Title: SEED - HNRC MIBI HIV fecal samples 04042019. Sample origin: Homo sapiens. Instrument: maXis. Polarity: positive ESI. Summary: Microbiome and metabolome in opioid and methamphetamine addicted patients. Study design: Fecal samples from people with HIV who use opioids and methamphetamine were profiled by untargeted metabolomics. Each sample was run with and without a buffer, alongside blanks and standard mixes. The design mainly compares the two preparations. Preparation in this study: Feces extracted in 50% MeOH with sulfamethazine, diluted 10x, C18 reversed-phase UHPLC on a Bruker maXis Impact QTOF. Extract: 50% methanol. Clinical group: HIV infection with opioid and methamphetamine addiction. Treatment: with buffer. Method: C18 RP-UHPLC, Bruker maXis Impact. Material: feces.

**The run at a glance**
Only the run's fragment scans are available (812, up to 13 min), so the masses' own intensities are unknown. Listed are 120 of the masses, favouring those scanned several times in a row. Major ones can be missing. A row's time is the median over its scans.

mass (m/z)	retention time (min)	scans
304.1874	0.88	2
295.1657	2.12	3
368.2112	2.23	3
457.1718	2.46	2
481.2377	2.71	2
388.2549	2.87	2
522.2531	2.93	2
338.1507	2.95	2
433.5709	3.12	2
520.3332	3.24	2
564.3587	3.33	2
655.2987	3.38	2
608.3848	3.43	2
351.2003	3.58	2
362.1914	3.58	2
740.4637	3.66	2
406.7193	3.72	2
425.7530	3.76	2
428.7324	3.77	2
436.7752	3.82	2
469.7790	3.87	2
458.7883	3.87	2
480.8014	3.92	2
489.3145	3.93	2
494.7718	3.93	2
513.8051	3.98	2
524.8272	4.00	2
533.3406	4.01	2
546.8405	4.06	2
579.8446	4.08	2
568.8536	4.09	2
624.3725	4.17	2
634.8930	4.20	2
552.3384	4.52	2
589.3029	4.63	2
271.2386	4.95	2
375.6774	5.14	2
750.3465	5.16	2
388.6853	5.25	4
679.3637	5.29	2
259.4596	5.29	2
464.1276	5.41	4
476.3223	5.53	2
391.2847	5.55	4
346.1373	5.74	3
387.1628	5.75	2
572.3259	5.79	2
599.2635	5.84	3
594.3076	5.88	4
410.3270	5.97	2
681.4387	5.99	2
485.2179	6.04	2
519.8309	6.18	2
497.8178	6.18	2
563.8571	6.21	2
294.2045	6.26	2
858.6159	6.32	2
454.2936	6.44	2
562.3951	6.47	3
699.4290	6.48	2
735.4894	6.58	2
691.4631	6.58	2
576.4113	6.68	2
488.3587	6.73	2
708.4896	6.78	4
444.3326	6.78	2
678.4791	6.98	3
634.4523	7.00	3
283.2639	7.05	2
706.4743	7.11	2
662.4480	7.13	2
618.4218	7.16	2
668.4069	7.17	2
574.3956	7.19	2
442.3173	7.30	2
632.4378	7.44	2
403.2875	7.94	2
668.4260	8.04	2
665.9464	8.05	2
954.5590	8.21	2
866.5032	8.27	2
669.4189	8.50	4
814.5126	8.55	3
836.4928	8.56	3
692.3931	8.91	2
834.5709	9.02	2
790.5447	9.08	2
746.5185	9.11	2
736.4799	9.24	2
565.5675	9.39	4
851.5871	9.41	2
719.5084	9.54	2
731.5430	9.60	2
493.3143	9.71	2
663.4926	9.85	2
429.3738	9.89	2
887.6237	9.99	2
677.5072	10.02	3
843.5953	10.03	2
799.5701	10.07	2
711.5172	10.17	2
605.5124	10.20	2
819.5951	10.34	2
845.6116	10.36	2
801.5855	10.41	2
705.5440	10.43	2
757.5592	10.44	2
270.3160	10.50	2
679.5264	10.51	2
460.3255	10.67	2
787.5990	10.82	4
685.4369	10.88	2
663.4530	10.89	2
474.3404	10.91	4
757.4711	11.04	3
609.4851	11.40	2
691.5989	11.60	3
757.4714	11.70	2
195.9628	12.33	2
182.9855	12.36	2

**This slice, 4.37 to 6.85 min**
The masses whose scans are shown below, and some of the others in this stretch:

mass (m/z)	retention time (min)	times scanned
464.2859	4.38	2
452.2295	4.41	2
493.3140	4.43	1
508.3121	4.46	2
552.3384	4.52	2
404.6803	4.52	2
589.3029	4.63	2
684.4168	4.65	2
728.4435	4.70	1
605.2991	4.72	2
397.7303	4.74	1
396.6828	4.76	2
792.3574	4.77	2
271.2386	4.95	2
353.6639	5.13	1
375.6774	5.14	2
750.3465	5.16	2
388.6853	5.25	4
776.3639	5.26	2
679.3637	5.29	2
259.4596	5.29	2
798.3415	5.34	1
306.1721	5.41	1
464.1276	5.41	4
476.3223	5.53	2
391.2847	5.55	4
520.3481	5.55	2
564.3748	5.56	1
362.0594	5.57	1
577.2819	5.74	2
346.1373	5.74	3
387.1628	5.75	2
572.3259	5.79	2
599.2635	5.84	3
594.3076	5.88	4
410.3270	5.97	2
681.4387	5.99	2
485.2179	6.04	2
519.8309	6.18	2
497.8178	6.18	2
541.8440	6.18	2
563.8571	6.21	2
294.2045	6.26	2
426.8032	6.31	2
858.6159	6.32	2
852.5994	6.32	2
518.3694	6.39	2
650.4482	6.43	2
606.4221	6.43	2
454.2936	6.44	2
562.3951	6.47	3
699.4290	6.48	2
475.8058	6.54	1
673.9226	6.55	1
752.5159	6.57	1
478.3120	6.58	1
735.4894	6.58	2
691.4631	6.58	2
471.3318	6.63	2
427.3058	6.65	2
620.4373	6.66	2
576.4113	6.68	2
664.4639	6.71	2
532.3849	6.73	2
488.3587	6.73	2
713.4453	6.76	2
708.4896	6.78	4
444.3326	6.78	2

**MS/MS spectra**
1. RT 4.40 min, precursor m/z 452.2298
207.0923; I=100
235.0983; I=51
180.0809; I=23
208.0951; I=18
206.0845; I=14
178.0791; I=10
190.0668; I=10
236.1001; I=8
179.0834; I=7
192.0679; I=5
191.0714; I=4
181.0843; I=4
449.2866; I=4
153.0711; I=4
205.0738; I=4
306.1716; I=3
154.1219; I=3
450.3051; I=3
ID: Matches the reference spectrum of Valeryl-4-hydroxyvalsartan. Formula C24H29N5O4, ion [M+H]+, structure CC(O)CCC(=O)N(Cc1ccc(-c2ccccc2-c2nn[nH]n2)cc1)C(C(=O)O)C(C)C. Compound class: Carboxylic acids and derivatives.
Assigned peaks:
m/z 207.0923 C14H11N2+
m/z 206.0845 C14H10N2+•
m/z 180.0809 C13H10N+
m/z 178.0791 C14H10+•
m/z 153.0711 C12H9+

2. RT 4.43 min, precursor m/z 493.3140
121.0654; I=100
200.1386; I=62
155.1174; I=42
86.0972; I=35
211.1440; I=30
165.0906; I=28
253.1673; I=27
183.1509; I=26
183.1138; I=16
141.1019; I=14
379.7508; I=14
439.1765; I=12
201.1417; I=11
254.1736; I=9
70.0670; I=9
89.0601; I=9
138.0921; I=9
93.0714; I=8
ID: Fragments with one fitting formula: 138.0921 C8H12NO+, 121.0654 C8H9O+, 89.0601 C4H9O2+, 86.0972 C5H12N+. No confident formula. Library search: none.

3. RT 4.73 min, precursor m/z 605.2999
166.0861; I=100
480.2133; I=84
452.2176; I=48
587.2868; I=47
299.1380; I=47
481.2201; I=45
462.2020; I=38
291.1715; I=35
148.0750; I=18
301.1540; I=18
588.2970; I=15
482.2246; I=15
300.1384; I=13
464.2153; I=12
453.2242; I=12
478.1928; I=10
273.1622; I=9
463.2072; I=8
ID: C33H41N4O7+; most likely C33H40N4O7 as [M+H]+. No structure assigned. (p = 0.97). Likely class: Tetrapyrroles and derivatives.
Assigned peaks:
m/z 588.2970 C33H40N4O6+•
m/z 587.2868 C33H39N4O6+ loss of H2O
m/z 481.2201 C26H31N3O6+•
m/z 480.2133 C26H30N3O6+
m/z 478.1928 C30H26N2O4+•
m/z 462.2020 C26H28N3O5+
m/z 452.2176 C25H30N3O5+
m/z 301.1540 C14H23NO6+•
m/z 299.1380 C14H21NO6+•
m/z 291.1715 C16H23N2O3+
m/z 166.0861 C9H12NO2+
m/z 148.0750 C7H8N4+•

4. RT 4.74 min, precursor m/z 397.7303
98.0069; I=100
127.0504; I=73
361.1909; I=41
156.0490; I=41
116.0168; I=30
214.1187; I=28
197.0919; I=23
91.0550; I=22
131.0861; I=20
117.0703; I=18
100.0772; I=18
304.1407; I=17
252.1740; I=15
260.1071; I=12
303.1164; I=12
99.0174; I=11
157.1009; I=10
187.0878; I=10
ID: Fragments with one fitting formula: 157.1009 C12H13+, 131.0861 C10H11+, 127.0504 C5H7N2O2+, 117.0703 C9H9+, 91.0550 C7H7+. No confident formula. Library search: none.

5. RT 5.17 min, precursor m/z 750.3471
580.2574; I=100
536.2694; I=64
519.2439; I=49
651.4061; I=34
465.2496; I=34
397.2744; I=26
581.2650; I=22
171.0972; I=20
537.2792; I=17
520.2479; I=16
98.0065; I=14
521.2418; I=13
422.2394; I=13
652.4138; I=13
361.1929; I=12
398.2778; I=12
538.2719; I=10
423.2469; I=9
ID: C38H52N7O5S2+; most likely C38H51N7O5S2 as [M+H]+. No structure assigned. (p = 0.93). Likely class: Carboxylic acids and derivatives.
Candidates for C38H51N7O5S2 [M+H]+, with the chance of each:
CC(C)c1nc(CN(C)C(=O)NC(CCNCCO)C(=O)NC(CCC(Cc2ccccc2)NC(=O)OCc2cncs2)Cc2ccccc2)cs1: 47%
not listed: 53%
Assigned peaks:
m/z 98.0065 C4H4NS+

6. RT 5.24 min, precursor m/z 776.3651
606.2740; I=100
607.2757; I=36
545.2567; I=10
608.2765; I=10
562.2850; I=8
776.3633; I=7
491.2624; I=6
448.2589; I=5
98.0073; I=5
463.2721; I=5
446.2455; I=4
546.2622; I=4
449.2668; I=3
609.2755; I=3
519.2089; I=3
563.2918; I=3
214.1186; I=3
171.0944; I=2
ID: [M+H]+ of C40H53N7O5S2: Cobicistat, CC(C)c1nc(CN(C)C(=O)NC(CCN2CCOCC2)C(=O)NC(CCC(Cc2ccccc2)NC(=O)OCc2cncs2)Cc2ccccc2)cs1. (p = 0.93). Likely class: Carboxylic acids and derivatives.
Candidates for C40H53N7O5S2 [M+H]+, with the chance of each:
Cobicistat, CC(C)c1nc(CN(C)C(=O)NC(CCN2CCOCC2)C(=O)NC(CCC(Cc2ccccc2)NC(=O)OCc2cncs2)Cc2ccccc2)cs1: 93%
not listed: 7%

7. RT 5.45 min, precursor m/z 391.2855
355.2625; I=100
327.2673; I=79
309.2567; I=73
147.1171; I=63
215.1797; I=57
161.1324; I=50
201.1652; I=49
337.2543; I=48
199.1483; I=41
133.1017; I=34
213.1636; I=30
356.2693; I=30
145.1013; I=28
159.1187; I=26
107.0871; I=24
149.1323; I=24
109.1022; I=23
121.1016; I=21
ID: Neutral formula C24H38O4 ([M+H]+); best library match 12-Ketolithocholic acid, SMILES CC(CCC(=O)O)C1CCC2C3CCC4CC(O)CCC4(C)C3CC(=O)C12C. Regioisomers cannot be ruled out by MS2. Compound class: Lipids and lipid-like molecules > Steroids and steroid derivatives.
Assigned peaks:
m/z 355.2625 C24H35O2+ loss of 2 H2O
m/z 337.2543 C24H33O+ loss of 3 H2O
m/z 215.1797 C16H23+
m/z 213.1636 C16H21+
m/z 201.1652 C15H21+
m/z 199.1483 C15H19+
m/z 161.1324 C12H17+
m/z 149.1323 C11H17+
m/z 147.1171 C11H15+
m/z 145.1013 C11H13+
m/z 133.1017 C10H13+
m/z 121.1016 C9H13+
m/z 109.1022 C8H13+

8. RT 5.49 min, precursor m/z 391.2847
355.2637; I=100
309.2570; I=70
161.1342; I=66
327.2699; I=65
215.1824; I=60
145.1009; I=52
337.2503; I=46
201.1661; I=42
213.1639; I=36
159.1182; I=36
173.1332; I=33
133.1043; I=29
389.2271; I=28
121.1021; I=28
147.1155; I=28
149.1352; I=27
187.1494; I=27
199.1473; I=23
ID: [M+H]+ of 12-Ketolithocholic acid (C24H38O4); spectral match. CC12C(=O)CC3C(CCC4CC(O)CCC43C)C1CCC2C(C)CCC(=O)O. Class: Steroids and steroid derivatives.
Assigned peaks:
m/z 355.2637 C24H35O2+ loss of 2 H2O
m/z 327.2699 C23H35O+ loss of CH2O2 + H2O
m/z 213.1639 C16H21+
m/z 187.1494 C14H19+
m/z 173.1332 C13H17+
m/z 159.1182 C12H15+
m/z 145.1009 C11H13+
m/z 121.1021 C9H13+

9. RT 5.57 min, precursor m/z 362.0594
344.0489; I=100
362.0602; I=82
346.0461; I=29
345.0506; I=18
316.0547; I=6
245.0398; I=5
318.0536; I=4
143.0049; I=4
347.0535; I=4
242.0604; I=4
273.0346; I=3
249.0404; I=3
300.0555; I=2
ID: Losses from the precursor: H2O to 344.0489. Ranked ion formulas (unconfirmed): C13H11F3N3O6+, score 0.42. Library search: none.

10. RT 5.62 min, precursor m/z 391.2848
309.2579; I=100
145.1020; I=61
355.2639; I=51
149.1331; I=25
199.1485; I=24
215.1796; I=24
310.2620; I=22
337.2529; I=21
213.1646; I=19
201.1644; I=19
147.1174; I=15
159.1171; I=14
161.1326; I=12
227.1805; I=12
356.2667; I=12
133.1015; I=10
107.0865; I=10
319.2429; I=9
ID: C24H38O4, seen as [M+H]+. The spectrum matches 12-Ketolithocholic acid, CC(CCC(=O)O)C1CCC2C3CCC4CC(O)CCC4(C)C3CC(=O)C12C (MSI level 2). Compound class: Steroids and steroid derivatives.
Assigned peaks:
m/z 355.2639 C24H35O2+ loss of 2 H2O
m/z 337.2529 C24H33O+ loss of 3 H2O
m/z 319.2429 C24H31+
m/z 309.2579 C23H33+
m/z 227.1805 C17H23+
m/z 215.1796 C16H23+
m/z 213.1646 C16H21+
m/z 201.1644 C15H21+
m/z 199.1485 C15H19+
m/z 161.1326 C12H17+
m/z 159.1171 C12H15+
m/z 149.1331 C11H17+
m/z 147.1174 C11H15+
m/z 145.1020 C11H13+
m/z 133.1015 C10H13+
m/z 107.0865 C8H11+

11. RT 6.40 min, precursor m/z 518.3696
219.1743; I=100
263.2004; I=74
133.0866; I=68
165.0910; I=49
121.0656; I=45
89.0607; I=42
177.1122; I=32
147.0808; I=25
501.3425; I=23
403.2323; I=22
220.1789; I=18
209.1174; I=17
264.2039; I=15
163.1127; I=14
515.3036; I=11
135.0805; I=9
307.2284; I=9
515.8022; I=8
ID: C27H52NO8+; most likely C27H48O8 as [M+NH4]+. No structure assigned. (p = 0.99). Likely class: Benzene and substituted derivatives.
Assigned peaks:
m/z 501.3425 C27H49O8+ loss of NH3
m/z 403.2323 C20H35O8+
m/z 263.2004 C17H27O2+
m/z 219.1743 C15H23O+
m/z 209.1174 C12H17O3+
m/z 165.0910 C10H13O2+
m/z 163.1127 C11H15O+
m/z 147.0808 C10H11O+
m/z 135.0805 C9H11O+
m/z 121.0656 C8H9O+

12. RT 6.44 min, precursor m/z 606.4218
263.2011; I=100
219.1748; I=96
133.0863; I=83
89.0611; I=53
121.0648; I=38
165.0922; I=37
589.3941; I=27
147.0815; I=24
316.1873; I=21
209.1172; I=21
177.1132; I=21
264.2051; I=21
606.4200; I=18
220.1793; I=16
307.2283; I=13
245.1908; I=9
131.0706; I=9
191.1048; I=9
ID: C31H60NO10+; most likely C31H56O10 as [M+NH4]+. No structure assigned. (p = 0.97).
Candidates for C31H56O10 [M+NH4]+, with the chance of each:
CCCCCCCc1ccc(OCCOCCOCCOCCOCCOCCOCCOCCOCCO)cc1 (in silico): 11%
CC(C)CC(C)(C)c1ccc(OCCOCCOCCOCCOCCOCCOCCOCCOCCO)cc1 (in silico): 6%
not listed: 83%
Assigned peaks:
m/z 606.4200 precursor
m/z 589.3941 C31H57O10+ loss of NH3
m/z 307.2283 C19H31O3+
m/z 263.2011 C17H27O2+
m/z 245.1908 C17H25O+
m/z 219.1748 C15H23O+
m/z 209.1172 C12H17O3+
m/z 177.1132 C8H17O4+
m/z 165.0922 C10H13O2+
m/z 147.0815 C10H11O+
m/z 133.0863 C6H13O3+
m/z 131.0706 C6H11O3+
m/z 121.0648 C8H9O+

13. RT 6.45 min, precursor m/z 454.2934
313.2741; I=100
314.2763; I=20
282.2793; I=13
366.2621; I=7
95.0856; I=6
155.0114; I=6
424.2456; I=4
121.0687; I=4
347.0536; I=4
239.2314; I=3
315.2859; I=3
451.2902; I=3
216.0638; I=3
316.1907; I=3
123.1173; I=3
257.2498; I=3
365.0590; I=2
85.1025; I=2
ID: Level 3: LPE 16:0 | C21H44NO7P | [M+H]+.
Assigned peaks:
m/z 424.2456 C19H39NO7P+ loss of C2H6
m/z 313.2741 C19H37O3+
m/z 282.2793 C18H36NO+
m/z 155.0114 C3H8O5P+
m/z 95.0856 C7H11+

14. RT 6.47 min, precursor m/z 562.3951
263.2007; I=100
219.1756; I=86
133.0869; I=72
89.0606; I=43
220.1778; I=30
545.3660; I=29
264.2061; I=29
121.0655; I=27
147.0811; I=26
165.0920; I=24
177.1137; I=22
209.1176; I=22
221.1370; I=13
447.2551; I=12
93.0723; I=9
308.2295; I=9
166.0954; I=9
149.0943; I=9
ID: C29H56NO9+; most likely C29H52O9 as [M+NH4]+. No structure assigned. (p = 0.97). Likely class: Benzene and substituted derivatives.
Assigned peaks:
m/z 263.2007 C17H27O2+
m/z 219.1756 C15H23O+
m/z 209.1176 C12H17O3+
m/z 177.1137 C8H17O4+
m/z 165.0920 C10H13O2+
m/z 147.0811 C10H11O+
m/z 133.0869 C6H13O3+
m/z 121.0655 C8H9O+
m/z 89.0606 C4H9O2+

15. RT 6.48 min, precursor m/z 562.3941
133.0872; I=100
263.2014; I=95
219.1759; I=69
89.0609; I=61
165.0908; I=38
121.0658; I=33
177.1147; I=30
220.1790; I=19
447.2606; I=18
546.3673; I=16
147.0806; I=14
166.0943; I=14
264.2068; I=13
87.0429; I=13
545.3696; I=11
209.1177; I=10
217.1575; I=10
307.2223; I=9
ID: The ion is C29H56NO9+. (p = 0.99). Likely class: Benzene and substituted derivatives.
Assigned peaks:
m/z 546.3673 C28H52NO9+ loss of CH4
m/z 545.3696 C29H53O9+ loss of NH3
m/z 447.2606 C22H39O9+
m/z 263.2014 C17H27O2+
m/z 219.1759 C15H23O+
m/z 209.1177 C12H17O3+
m/z 177.1147 C11H15NO+•
m/z 165.0908 C10H13O2+
m/z 147.0806 C10H11O+
m/z 133.0872 C6H13O3+
m/z 121.0658 C8H9O+
m/z 89.0609 C4H9O2+

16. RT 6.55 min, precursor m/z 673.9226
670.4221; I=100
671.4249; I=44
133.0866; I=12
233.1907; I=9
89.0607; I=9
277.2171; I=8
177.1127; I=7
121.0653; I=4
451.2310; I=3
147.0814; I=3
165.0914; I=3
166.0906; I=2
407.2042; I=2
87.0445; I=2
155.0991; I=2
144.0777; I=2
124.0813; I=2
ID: Fragments with one fitting formula: 133.0866 C6H13O3+, 89.0607 C4H9O2+. No confident formula. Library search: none.

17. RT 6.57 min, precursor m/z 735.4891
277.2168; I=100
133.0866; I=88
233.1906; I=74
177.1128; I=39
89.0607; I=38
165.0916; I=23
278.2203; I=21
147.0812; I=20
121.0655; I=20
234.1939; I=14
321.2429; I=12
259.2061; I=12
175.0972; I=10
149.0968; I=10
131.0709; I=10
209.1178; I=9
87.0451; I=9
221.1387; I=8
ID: Tentatively CCCCCCCCc1ccc(OCCOCCOCCOCCOCCOCCOCCOCCOCCOCCOCCOCCO)cc1 or a related isomer (C38H70O13, [M+H]+). (p = 0.51).
Assigned peaks:
m/z 321.2429 C20H33O3+
m/z 277.2168 C18H29O2+
m/z 259.2061 C18H27O+
m/z 233.1906 C16H25O+
m/z 221.1387 C10H21O5+
m/z 209.1178 C12H17O3+
m/z 177.1128 C8H17O4+
m/z 175.0972 C8H15O4+
m/z 165.0916 C10H13O2+
m/z 149.0968 C10H13O+
m/z 147.0812 C10H11O+
m/z 133.0866 C6H13O3+
m/z 131.0709 C6H11O3+
m/z 121.0655 C8H9O+
m/z 89.0607 C4H9O2+
m/z 87.0451 C4H7O2+

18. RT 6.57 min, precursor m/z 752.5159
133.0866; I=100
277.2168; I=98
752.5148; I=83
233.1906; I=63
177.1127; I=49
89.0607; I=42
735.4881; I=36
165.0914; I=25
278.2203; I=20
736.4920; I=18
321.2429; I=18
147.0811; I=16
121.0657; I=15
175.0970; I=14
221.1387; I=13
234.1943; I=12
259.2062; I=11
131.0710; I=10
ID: Appears at about the same time as scan 17, and the two masses fit one molecule, C38H70O13, as [M+H]+ there and [M+NH4]+ here. Going by this scan only: Tentatively CC(C)(C)CC(C)(C)c1ccc(OCCOCCOCCOCCOCCOCCOCCOCCOCCOCCOCCOCCO)cc1 or a related isomer (C38H70O13, [M+NH4]+). (p = 0.52).
Candidates for C38H70O13 [M+NH4]+, with the chance of each:
CC(C)(C)CC(C)(C)c1ccc(OCCOCCOCCOCCOCCOCCOCCOCCOCCOCCOCCOCCO)cc1: 47%
CCCCCCCCc1ccc(OCCOCCOCCOCCOCCOCCOCCOCCOCCOCCOCCOCCO)cc1: 12%
not listed: 41%
Assigned peaks:
m/z 752.5148 precursor
m/z 735.4881 C38H71O13+ loss of NH3
m/z 321.2429 C20H33O3+
m/z 277.2168 C18H29O2+
m/z 259.2062 C18H27O+
m/z 233.1906 C16H25O+
m/z 221.1387 C10H21O5+
m/z 177.1127 C8H17O4+
m/z 175.0970 C8H15O4+
m/z 165.0914 C10H13O2+
m/z 147.0811 C10H11O+
m/z 133.0866 C6H13O3+
m/z 131.0710 C6H11O3+
m/z 121.0657 C8H9O+
m/z 89.0607 C4H9O2+

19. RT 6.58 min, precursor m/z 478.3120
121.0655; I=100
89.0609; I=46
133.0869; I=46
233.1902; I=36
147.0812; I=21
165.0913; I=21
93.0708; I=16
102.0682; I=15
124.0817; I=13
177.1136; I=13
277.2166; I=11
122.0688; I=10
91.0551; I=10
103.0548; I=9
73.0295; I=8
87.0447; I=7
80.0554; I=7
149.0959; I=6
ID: Fragments with one fitting formula: 133.0869 C6H13O3+, 121.0655 C8H9O+, 103.0548 C8H7+, 93.0708 C7H9+, 91.0551 C7H7+, 89.0609 C4H9O2+, 87.0447 C4H7O2+, 73.0295 C3H5O2+. No confident formula. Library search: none.

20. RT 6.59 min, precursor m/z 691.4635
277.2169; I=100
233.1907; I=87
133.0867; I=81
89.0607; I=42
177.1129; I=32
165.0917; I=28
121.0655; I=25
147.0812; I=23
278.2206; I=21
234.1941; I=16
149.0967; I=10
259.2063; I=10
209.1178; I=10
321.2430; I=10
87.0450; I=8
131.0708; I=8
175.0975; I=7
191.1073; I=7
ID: The ion is C36H67O12+. (p = 0.92).
Assigned peaks:
m/z 321.2430 C20H33O3+
m/z 277.2169 C18H29O2+
m/z 259.2063 C18H27O+
m/z 233.1907 C16H25O+
m/z 209.1178 C12H17O3+
m/z 191.1073 C12H15O2+
m/z 177.1129 C8H17O4+
m/z 175.0975 C8H15O4+
m/z 165.0917 C10H13O2+
m/z 149.0967 C10H13O+
m/z 147.0812 C10H11O+
m/z 133.0867 C6H13O3+
m/z 131.0708 C6H11O3+
m/z 121.0655 C8H9O+
m/z 89.0607 C4H9O2+
m/z 87.0450 C4H7O2+

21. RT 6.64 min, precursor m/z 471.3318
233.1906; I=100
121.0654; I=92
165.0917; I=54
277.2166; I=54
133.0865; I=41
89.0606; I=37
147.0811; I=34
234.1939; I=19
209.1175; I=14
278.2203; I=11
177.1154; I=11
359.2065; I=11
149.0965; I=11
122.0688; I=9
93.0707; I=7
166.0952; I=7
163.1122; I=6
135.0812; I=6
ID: [M+H]+ of C26H46O7; best candidate, uncertain: CC(C)(C)CC(C)(C)c1ccc(OCCOCCOCCOCCOCCOCCO)cc1. (p = 0.64). Likely class: Benzene and substituted derivatives.
Candidates for C26H46O7 [M+H]+, with the chance of each:
CC(C)(C)CC(C)(C)c1ccc(OCCOCCOCCOCCOCCOCCO)cc1: 64%
not listed: 36%
Assigned peaks:
m/z 359.2065 C18H31O7+
m/z 277.2166 C18H29O2+
m/z 233.1906 C16H25O+
m/z 209.1175 C12H17O3+
m/z 165.0917 C10H13O2+
m/z 163.1122 C11H15O+
m/z 149.0965 C10H13O+
m/z 147.0811 C10H11O+
m/z 135.0812 C9H11O+
m/z 121.0654 C8H9O+
m/z 93.0707 C7H9+

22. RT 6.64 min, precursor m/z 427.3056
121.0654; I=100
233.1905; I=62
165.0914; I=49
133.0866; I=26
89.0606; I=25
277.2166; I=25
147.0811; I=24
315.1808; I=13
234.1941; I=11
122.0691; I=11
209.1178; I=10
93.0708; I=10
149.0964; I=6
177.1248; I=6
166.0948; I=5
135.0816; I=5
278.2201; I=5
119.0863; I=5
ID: [M+H]+ of C24H42O6, probably CC(C)(C)CC(C)(C)c1ccc(OCCOCCOCCOCCOCCO)cc1. (p = 0.72). Likely class: Benzene and substituted derivatives.
Candidates for C24H42O6 [M+H]+, with the chance of each:
CC(C)(C)CC(C)(C)c1ccc(OCCOCCOCCOCCOCCO)cc1: 72%
CCCCCC(C)(C)c1ccc(OCCOCCOCCOCCOCCO)cc1: 3%
not listed: 25%
Assigned peaks:
m/z 315.1808 C16H27O6+ from *c1ccc(OCCOCCOCCOCCOCCO)cc1
m/z 277.2166 C18H29O2+ from *CCOCCOc1ccc(C(C)(C)CC(C)(C)C)cc1
m/z 233.1905 C16H25O+ from *CCOc1ccc(C(C)(C)CC(C)(C)C)cc1
m/z 209.1178 C12H17O3+
m/z 165.0914 C10H13O2+
m/z 149.0964 C10H13O+
m/z 147.0811 C10H11O+
m/z 135.0816 C9H11O+
m/z 121.0654 C8H9O+
m/z 119.0863 C9H11+
m/z 93.0708 C7H9+

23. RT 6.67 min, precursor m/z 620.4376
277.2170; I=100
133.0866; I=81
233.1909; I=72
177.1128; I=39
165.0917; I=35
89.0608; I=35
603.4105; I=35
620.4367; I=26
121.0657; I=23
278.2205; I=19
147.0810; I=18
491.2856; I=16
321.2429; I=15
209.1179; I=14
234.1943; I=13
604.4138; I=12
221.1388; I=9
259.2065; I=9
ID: C32H62NO10+; most likely C32H58O10 as [M+NH4]+. No structure assigned. (p = 0.97). Likely class: Benzene and substituted derivatives.
Candidates for C32H58O10 [M+NH4]+, with the chance of each:
Igepal CA, CC(C)(C)CC(C)(C)c1ccc(OCCOCCOCCOCCOCCOCCOCCOCCOCCO)cc1: 44%
CCCCCCCCc1ccc(OCCOCCOCCOCCOCCOCCOCCOCCOCCO)cc1: 14%
not listed: 42%
Assigned peaks:
m/z 620.4367 precursor
m/z 603.4105 C32H59O10+ loss of NH3
m/z 491.2856 C24H43O10+
m/z 321.2429 C20H33O3+
m/z 277.2170 C18H29O2+
m/z 259.2065 C18H27O+
m/z 233.1909 C16H25O+
m/z 221.1388 C10H21O5+
m/z 209.1179 C12H17O3+
m/z 177.1128 C8H17O4+
m/z 165.0917 C10H13O2+
m/z 147.0810 C10H11O+
m/z 133.0866 C6H13O3+
m/z 121.0657 C8H9O+
m/z 89.0608 C4H9O2+

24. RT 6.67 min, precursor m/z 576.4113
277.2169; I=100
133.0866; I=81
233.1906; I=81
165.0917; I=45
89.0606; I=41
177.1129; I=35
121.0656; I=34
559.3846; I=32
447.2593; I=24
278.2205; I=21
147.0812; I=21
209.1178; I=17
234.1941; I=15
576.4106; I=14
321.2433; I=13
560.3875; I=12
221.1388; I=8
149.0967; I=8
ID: [M+NH4]+ of C30H54O9; best candidate, uncertain: Anapoe-X-114, CC(C)(C)CC(C)(C)c1ccc(OCCOCCOCCOCCOCCOCCOCCOCCO)cc1. (p = 0.59). Likely class: Benzene and substituted derivatives.
Candidates for C30H54O9 [M+NH4]+, with the chance of each:
Anapoe-X-114, CC(C)(C)CC(C)(C)c1ccc(OCCOCCOCCOCCOCCOCCOCCOCCO)cc1: 59%
not listed: 41%
Assigned peaks:
m/z 576.4106 precursor
m/z 559.3846 C30H55O9+ loss of NH3
m/z 447.2593 C22H39O9+
m/z 277.2169 C18H29O2+
m/z 233.1906 C16H25O+
m/z 221.1388 C10H21O5+
m/z 209.1178 C12H17O3+
m/z 177.1129 C8H17O4+
m/z 165.0917 C10H13O2+
m/z 149.0967 C10H13O+
m/z 147.0812 C10H11O+
m/z 133.0866 C6H13O3+
m/z 121.0656 C8H9O+
m/z 89.0606 C4H9O2+

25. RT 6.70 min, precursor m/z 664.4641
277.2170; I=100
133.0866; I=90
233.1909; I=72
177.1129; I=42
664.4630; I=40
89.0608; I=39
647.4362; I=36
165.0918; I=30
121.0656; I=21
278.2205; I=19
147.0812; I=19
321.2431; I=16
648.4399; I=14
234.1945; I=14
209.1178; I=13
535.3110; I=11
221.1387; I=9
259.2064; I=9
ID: C34H66NO11+; most likely C34H62O11 as [M+NH4]+. No structure assigned. (p = 0.95).
Candidates for C34H62O11 [M+NH4]+, with the chance of each:
Oxtoxynol-10, CC(C)(C)CC(C)(C)c1ccc(OCCOCCOCCOCCOCCOCCOCCOCCOCCOCCO)cc1: 47%
CCCCCCCCc1ccc(OCCOCCOCCOCCOCCOCCOCCOCCOCCOCCO)cc1: 9%
CCCCCC(C)(C)c1ccc(OCCOCCOCCOCCOCCOCCOCCOCCOCCOCCO)cc1: 3%
not listed: 41%
Assigned peaks:
m/z 664.4630 precursor
m/z 647.4362 C34H63O11+ loss of NH3
m/z 535.3110 C26H47O11+
m/z 321.2431 C20H33O3+
m/z 277.2170 C18H29O2+
m/z 259.2064 C18H27O+
m/z 233.1909 C16H25O+
m/z 221.1387 C10H21O5+
m/z 209.1178 C12H17O3+
m/z 177.1129 C8H17O4+
m/z 165.0918 C10H13O2+
m/z 147.0812 C10H11O+
m/z 133.0866 C6H13O3+
m/z 121.0656 C8H9O+
m/z 89.0608 C4H9O2+

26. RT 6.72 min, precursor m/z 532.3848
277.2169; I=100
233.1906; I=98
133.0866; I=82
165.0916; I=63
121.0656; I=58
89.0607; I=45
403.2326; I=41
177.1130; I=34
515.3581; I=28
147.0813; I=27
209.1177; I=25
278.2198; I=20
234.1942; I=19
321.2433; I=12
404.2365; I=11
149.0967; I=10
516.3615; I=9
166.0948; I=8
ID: [M+NH4]+ of C28H50O8, probably CC(C)(C)CC(C)(C)c1ccc(OCCOCCOCCOCCOCCOCCOCCO)cc1. (p = 0.76). Likely class: Benzene and substituted derivatives.
Candidates for C28H50O8 [M+NH4]+, with the chance of each:
CC(C)(C)CC(C)(C)c1ccc(OCCOCCOCCOCCOCCOCCOCCO)cc1: 76%
not listed: 24%
Assigned peaks:
m/z 515.3581 C28H51O8+ loss of NH3
m/z 403.2326 C20H35O8+ from *c1ccc(OCCOCCOCCOCCOCCOCCOCCO)cc1
m/z 277.2169 C18H29O2+ from *CCOCCOc1ccc(C(C)(C)CC(C)(C)C)cc1
m/z 233.1906 C16H25O+ from *CCOc1ccc(C(C)(C)CC(C)(C)C)cc1
m/z 209.1177 C12H17O3+
m/z 165.0916 C10H13O2+
m/z 149.0967 C10H13O+
m/z 147.0813 C10H11O+
m/z 121.0656 C8H9O+

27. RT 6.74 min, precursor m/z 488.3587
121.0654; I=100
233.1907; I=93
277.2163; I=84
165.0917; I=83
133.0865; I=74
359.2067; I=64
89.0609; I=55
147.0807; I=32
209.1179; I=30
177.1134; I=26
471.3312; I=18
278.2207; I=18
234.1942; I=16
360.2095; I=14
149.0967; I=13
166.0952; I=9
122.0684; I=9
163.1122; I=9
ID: [M+NH4]+ of C26H46O7; best candidate, uncertain: CC(C)(C)CC(C)(C)c1ccc(OCCOCCOCCOCCOCCOCCO)cc1. (p = 0.51). Likely class: Benzene and substituted derivatives.
Candidates for C26H46O7 [M+NH4]+, with the chance of each:
CC(C)(C)CC(C)(C)c1ccc(OCCOCCOCCOCCOCCOCCO)cc1: 51%
not listed: 49%
Assigned peaks:
m/z 471.3312 C26H47O7+ loss of NH3
m/z 359.2067 C18H31O7+
m/z 233.1907 C16H25O+
m/z 209.1179 C12H17O3+
m/z 165.0917 C10H13O2+
m/z 163.1122 C11H15O+
m/z 149.0967 C10H13O+
m/z 147.0807 C10H11O+
m/z 121.0654 C8H9O+

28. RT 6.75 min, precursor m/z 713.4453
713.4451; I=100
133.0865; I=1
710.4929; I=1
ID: [M+Na]+ of C36H66O12; best candidate, uncertain: Octoxynol-11, CC(C)(C)CC(C)(C)c1ccc(OCCOCCOCCOCCOCCOCCOCCOCCOCCOCCOCCO)cc1. This scan alone may not settle the call. (p = 0.51).
Candidates for C36H66O12 [M+Na]+, with the chance of each:
Octoxynol-11, CC(C)(C)CC(C)(C)c1ccc(OCCOCCOCCOCCOCCOCCOCCOCCOCCOCCOCCO)cc1: 51%
CCCCCCCCc1ccc(OCCOCCOCCOCCOCCOCCOCCOCCOCCOCCOCCO)cc1: 3%
not listed: 46%
Assigned peaks:
m/z 713.4451 precursor
m/z 133.0865 C6H13O3+

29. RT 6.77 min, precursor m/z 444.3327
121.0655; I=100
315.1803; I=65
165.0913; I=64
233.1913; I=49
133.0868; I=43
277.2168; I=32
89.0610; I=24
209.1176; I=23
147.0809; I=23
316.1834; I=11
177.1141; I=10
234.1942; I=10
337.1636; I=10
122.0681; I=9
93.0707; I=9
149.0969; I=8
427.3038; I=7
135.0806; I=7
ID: [M+NH4]+ of C24H42O6; best candidate, uncertain: CC(C)(C)CC(C)(C)c1ccc(OCCOCCOCCOCCOCCO)cc1. (p = 0.68). Likely class: Benzene and substituted derivatives.
Candidates for C24H42O6 [M+NH4]+, with the chance of each:
CC(C)(C)CC(C)(C)c1ccc(OCCOCCOCCOCCOCCO)cc1: 68%
CCCCCC(C)(C)c1ccc(OCCOCCOCCOCCOCCO)cc1: 4%
not listed: 28%
Assigned peaks:
m/z 315.1803 C16H27O6+
m/z 233.1913 C16H25O+
m/z 209.1176 C12H17O3+
m/z 165.0913 C10H13O2+
m/z 149.0969 C10H13O+
m/z 147.0809 C10H11O+
m/z 135.0806 C9H11O+
m/z 121.0655 C8H9O+
m/z 93.0707 C7H9+

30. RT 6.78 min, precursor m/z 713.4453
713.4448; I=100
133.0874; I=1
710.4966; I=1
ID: Tentative composition C36H66NaO12+. This scan alone may not settle the call.

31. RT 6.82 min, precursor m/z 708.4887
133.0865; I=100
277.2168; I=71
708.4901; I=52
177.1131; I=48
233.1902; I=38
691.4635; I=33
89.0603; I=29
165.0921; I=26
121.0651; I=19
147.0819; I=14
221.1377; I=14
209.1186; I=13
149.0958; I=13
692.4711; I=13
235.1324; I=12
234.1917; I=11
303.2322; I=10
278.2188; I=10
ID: Tentatively Octoxynol-11, CC(C)(C)CC(C)(C)c1ccc(OCCOCCOCCOCCOCCOCCOCCOCCOCCOCCOCCO)cc1 or a related isomer (C36H66O12, [M+NH4]+). (p = 0.51).
Candidates for C36H66O12 [M+NH4]+, with the chance of each:
Octoxynol-11, CC(C)(C)CC(C)(C)c1ccc(OCCOCCOCCOCCOCCOCCOCCOCCOCCOCCOCCO)cc1: 37%
CCCCCCCCc1ccc(OCCOCCOCCOCCOCCOCCOCCOCCOCCOCCOCCO)cc1: 11%
not listed: 52%
Assigned peaks:
m/z 708.4901 precursor
m/z 691.4635 C36H67O12+ loss of NH3
m/z 303.2322 C20H31O2+
m/z 277.2168 C18H29O2+
m/z 235.1324 C14H19O3+
m/z 233.1902 C16H25O+
m/z 209.1186 C12H17O3+
m/z 177.1131 C8H17O4+
m/z 165.0921 C10H13O2+
m/z 149.0958 C10H13O+
m/z 147.0819 C10H11O+
m/z 133.0865 C6H13O3+
m/z 121.0651 C8H9O+
m/z 89.0603 C4H9O2+

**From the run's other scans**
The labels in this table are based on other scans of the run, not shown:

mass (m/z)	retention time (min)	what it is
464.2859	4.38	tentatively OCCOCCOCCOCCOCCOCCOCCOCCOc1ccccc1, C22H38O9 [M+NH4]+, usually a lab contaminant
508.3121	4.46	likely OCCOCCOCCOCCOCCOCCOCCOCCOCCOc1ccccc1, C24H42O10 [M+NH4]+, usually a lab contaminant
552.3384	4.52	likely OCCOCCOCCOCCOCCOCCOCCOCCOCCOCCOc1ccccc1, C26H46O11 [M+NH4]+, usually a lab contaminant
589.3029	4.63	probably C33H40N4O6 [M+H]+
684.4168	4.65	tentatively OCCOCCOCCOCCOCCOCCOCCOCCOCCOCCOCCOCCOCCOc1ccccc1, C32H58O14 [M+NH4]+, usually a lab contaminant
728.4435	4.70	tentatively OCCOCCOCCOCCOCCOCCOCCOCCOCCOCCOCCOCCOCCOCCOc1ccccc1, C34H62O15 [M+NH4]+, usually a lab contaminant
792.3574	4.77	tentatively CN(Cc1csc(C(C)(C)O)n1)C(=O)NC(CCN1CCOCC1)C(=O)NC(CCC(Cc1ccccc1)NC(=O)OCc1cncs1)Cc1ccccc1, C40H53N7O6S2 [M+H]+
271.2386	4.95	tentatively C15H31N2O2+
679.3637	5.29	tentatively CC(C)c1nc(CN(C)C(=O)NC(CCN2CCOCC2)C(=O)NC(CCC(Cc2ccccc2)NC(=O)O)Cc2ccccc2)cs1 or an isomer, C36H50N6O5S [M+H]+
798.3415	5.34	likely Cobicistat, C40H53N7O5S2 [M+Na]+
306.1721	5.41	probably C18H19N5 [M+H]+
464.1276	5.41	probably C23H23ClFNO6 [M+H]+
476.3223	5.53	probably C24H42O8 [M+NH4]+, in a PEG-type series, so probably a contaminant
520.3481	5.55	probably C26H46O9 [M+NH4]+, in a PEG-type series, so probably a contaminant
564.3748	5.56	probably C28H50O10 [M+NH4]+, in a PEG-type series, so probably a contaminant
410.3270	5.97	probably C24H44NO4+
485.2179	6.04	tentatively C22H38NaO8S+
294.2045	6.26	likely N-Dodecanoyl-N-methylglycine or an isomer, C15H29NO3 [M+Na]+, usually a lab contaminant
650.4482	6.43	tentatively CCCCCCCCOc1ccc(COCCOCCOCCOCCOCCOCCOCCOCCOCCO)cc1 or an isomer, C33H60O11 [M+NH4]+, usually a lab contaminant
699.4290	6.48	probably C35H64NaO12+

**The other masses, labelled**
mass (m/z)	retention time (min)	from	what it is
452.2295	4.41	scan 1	putatively Valeryl-4-hydroxyvalsartan, C24H29N5O4 [M+H]+
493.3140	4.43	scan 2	unlabelled
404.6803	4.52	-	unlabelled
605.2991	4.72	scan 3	probably C33H40N4O7 [M+H]+
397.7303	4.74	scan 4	unlabelled
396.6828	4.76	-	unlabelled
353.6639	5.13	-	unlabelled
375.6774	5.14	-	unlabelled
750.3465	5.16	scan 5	probably C38H51N7O5S2 [M+H]+
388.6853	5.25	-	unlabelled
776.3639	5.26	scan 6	Cobicistat, C40H53N7O5S2 [M+H]+
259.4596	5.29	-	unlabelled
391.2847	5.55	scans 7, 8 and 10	putatively 12-Ketolithocholic acid, C24H38O4 [M+H]+
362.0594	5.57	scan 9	unlabelled
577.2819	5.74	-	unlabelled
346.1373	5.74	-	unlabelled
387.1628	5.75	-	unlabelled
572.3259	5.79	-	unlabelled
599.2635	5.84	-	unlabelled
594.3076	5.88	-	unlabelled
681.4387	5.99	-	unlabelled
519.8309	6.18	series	probably an ethoxylated polymer, one of a series with steps of C2H4O
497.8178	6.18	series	probably an ethoxylated polymer, one of a series with steps of C2H4O
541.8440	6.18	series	probably an ethoxylated polymer, one of a series with steps of C2H4O
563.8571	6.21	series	probably an ethoxylated polymer, one of a series with steps of C2H4O
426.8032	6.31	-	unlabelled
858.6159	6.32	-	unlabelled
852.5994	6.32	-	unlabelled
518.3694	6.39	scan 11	probably C27H48O8 [M+NH4]+, in a PEG-type series, so probably a contaminant
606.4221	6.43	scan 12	probably C31H56O10 [M+NH4]+, in a PEG-type series, so probably a contaminant
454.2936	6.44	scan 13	LPE 16:0, C21H44NO7P [M+H]+
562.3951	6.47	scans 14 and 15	probably C29H52O9 [M+NH4]+, in a PEG-type series, so probably a contaminant
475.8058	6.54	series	probably an ethoxylated polymer, one of a series with steps of C2H4O
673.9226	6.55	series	probably an ethoxylated polymer, one of a series with steps of C2H4O
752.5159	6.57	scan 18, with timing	tentatively CC(C)(C)CC(C)(C)c1ccc(OCCOCCOCCOCCOCCOCCOCCOCCOCCOCCOCCOCCO)cc1 or an isomer, C38H70O13 [M+NH4]+, usually a lab contaminant, though it may just be [M+NH4]+ of the molecule that gives 735.4894 (C38H70O13), usually a lab contaminant
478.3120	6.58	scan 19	unlabelled
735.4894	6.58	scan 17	tentatively CCCCCCCCc1ccc(OCCOCCOCCOCCOCCOCCOCCOCCOCCOCCOCCOCCO)cc1 or an isomer, C38H70O13 [M+H]+, usually a lab contaminant
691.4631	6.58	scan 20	C36H67O12+
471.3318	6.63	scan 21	tentatively CC(C)(C)CC(C)(C)c1ccc(OCCOCCOCCOCCOCCOCCO)cc1, C26H46O7 [M+H]+, usually a lab contaminant
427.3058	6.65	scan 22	likely CC(C)(C)CC(C)(C)c1ccc(OCCOCCOCCOCCOCCO)cc1, C24H42O6 [M+H]+, usually a lab contaminant
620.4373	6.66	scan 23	probably C32H58O10 [M+NH4]+, in a PEG-type series, so probably a contaminant
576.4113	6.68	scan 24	tentatively Anapoe-X-114, C30H54O9 [M+NH4]+, usually a lab contaminant
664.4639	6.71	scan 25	probably C34H62O11 [M+NH4]+, in a PEG-type series, so probably a contaminant
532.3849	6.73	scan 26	likely CC(C)(C)CC(C)(C)c1ccc(OCCOCCOCCOCCOCCOCCOCCO)cc1, C28H50O8 [M+NH4]+, usually a lab contaminant
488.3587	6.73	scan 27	tentatively CC(C)(C)CC(C)(C)c1ccc(OCCOCCOCCOCCOCCOCCO)cc1, C26H46O7 [M+NH4]+, usually a lab contaminant
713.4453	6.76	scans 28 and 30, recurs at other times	tentatively Octoxynol-11, C36H66O12 [M+Na]+, usually a lab contaminant (perhaps background, or a peak's tail)
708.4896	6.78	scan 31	tentatively Octoxynol-11 or an isomer, C36H66O12 [M+NH4]+, usually a lab contaminant
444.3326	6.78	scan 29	tentatively CC(C)(C)CC(C)(C)c1ccc(OCCOCCOCCOCCOCCO)cc1, C24H42O6 [M+NH4]+, usually a lab contaminant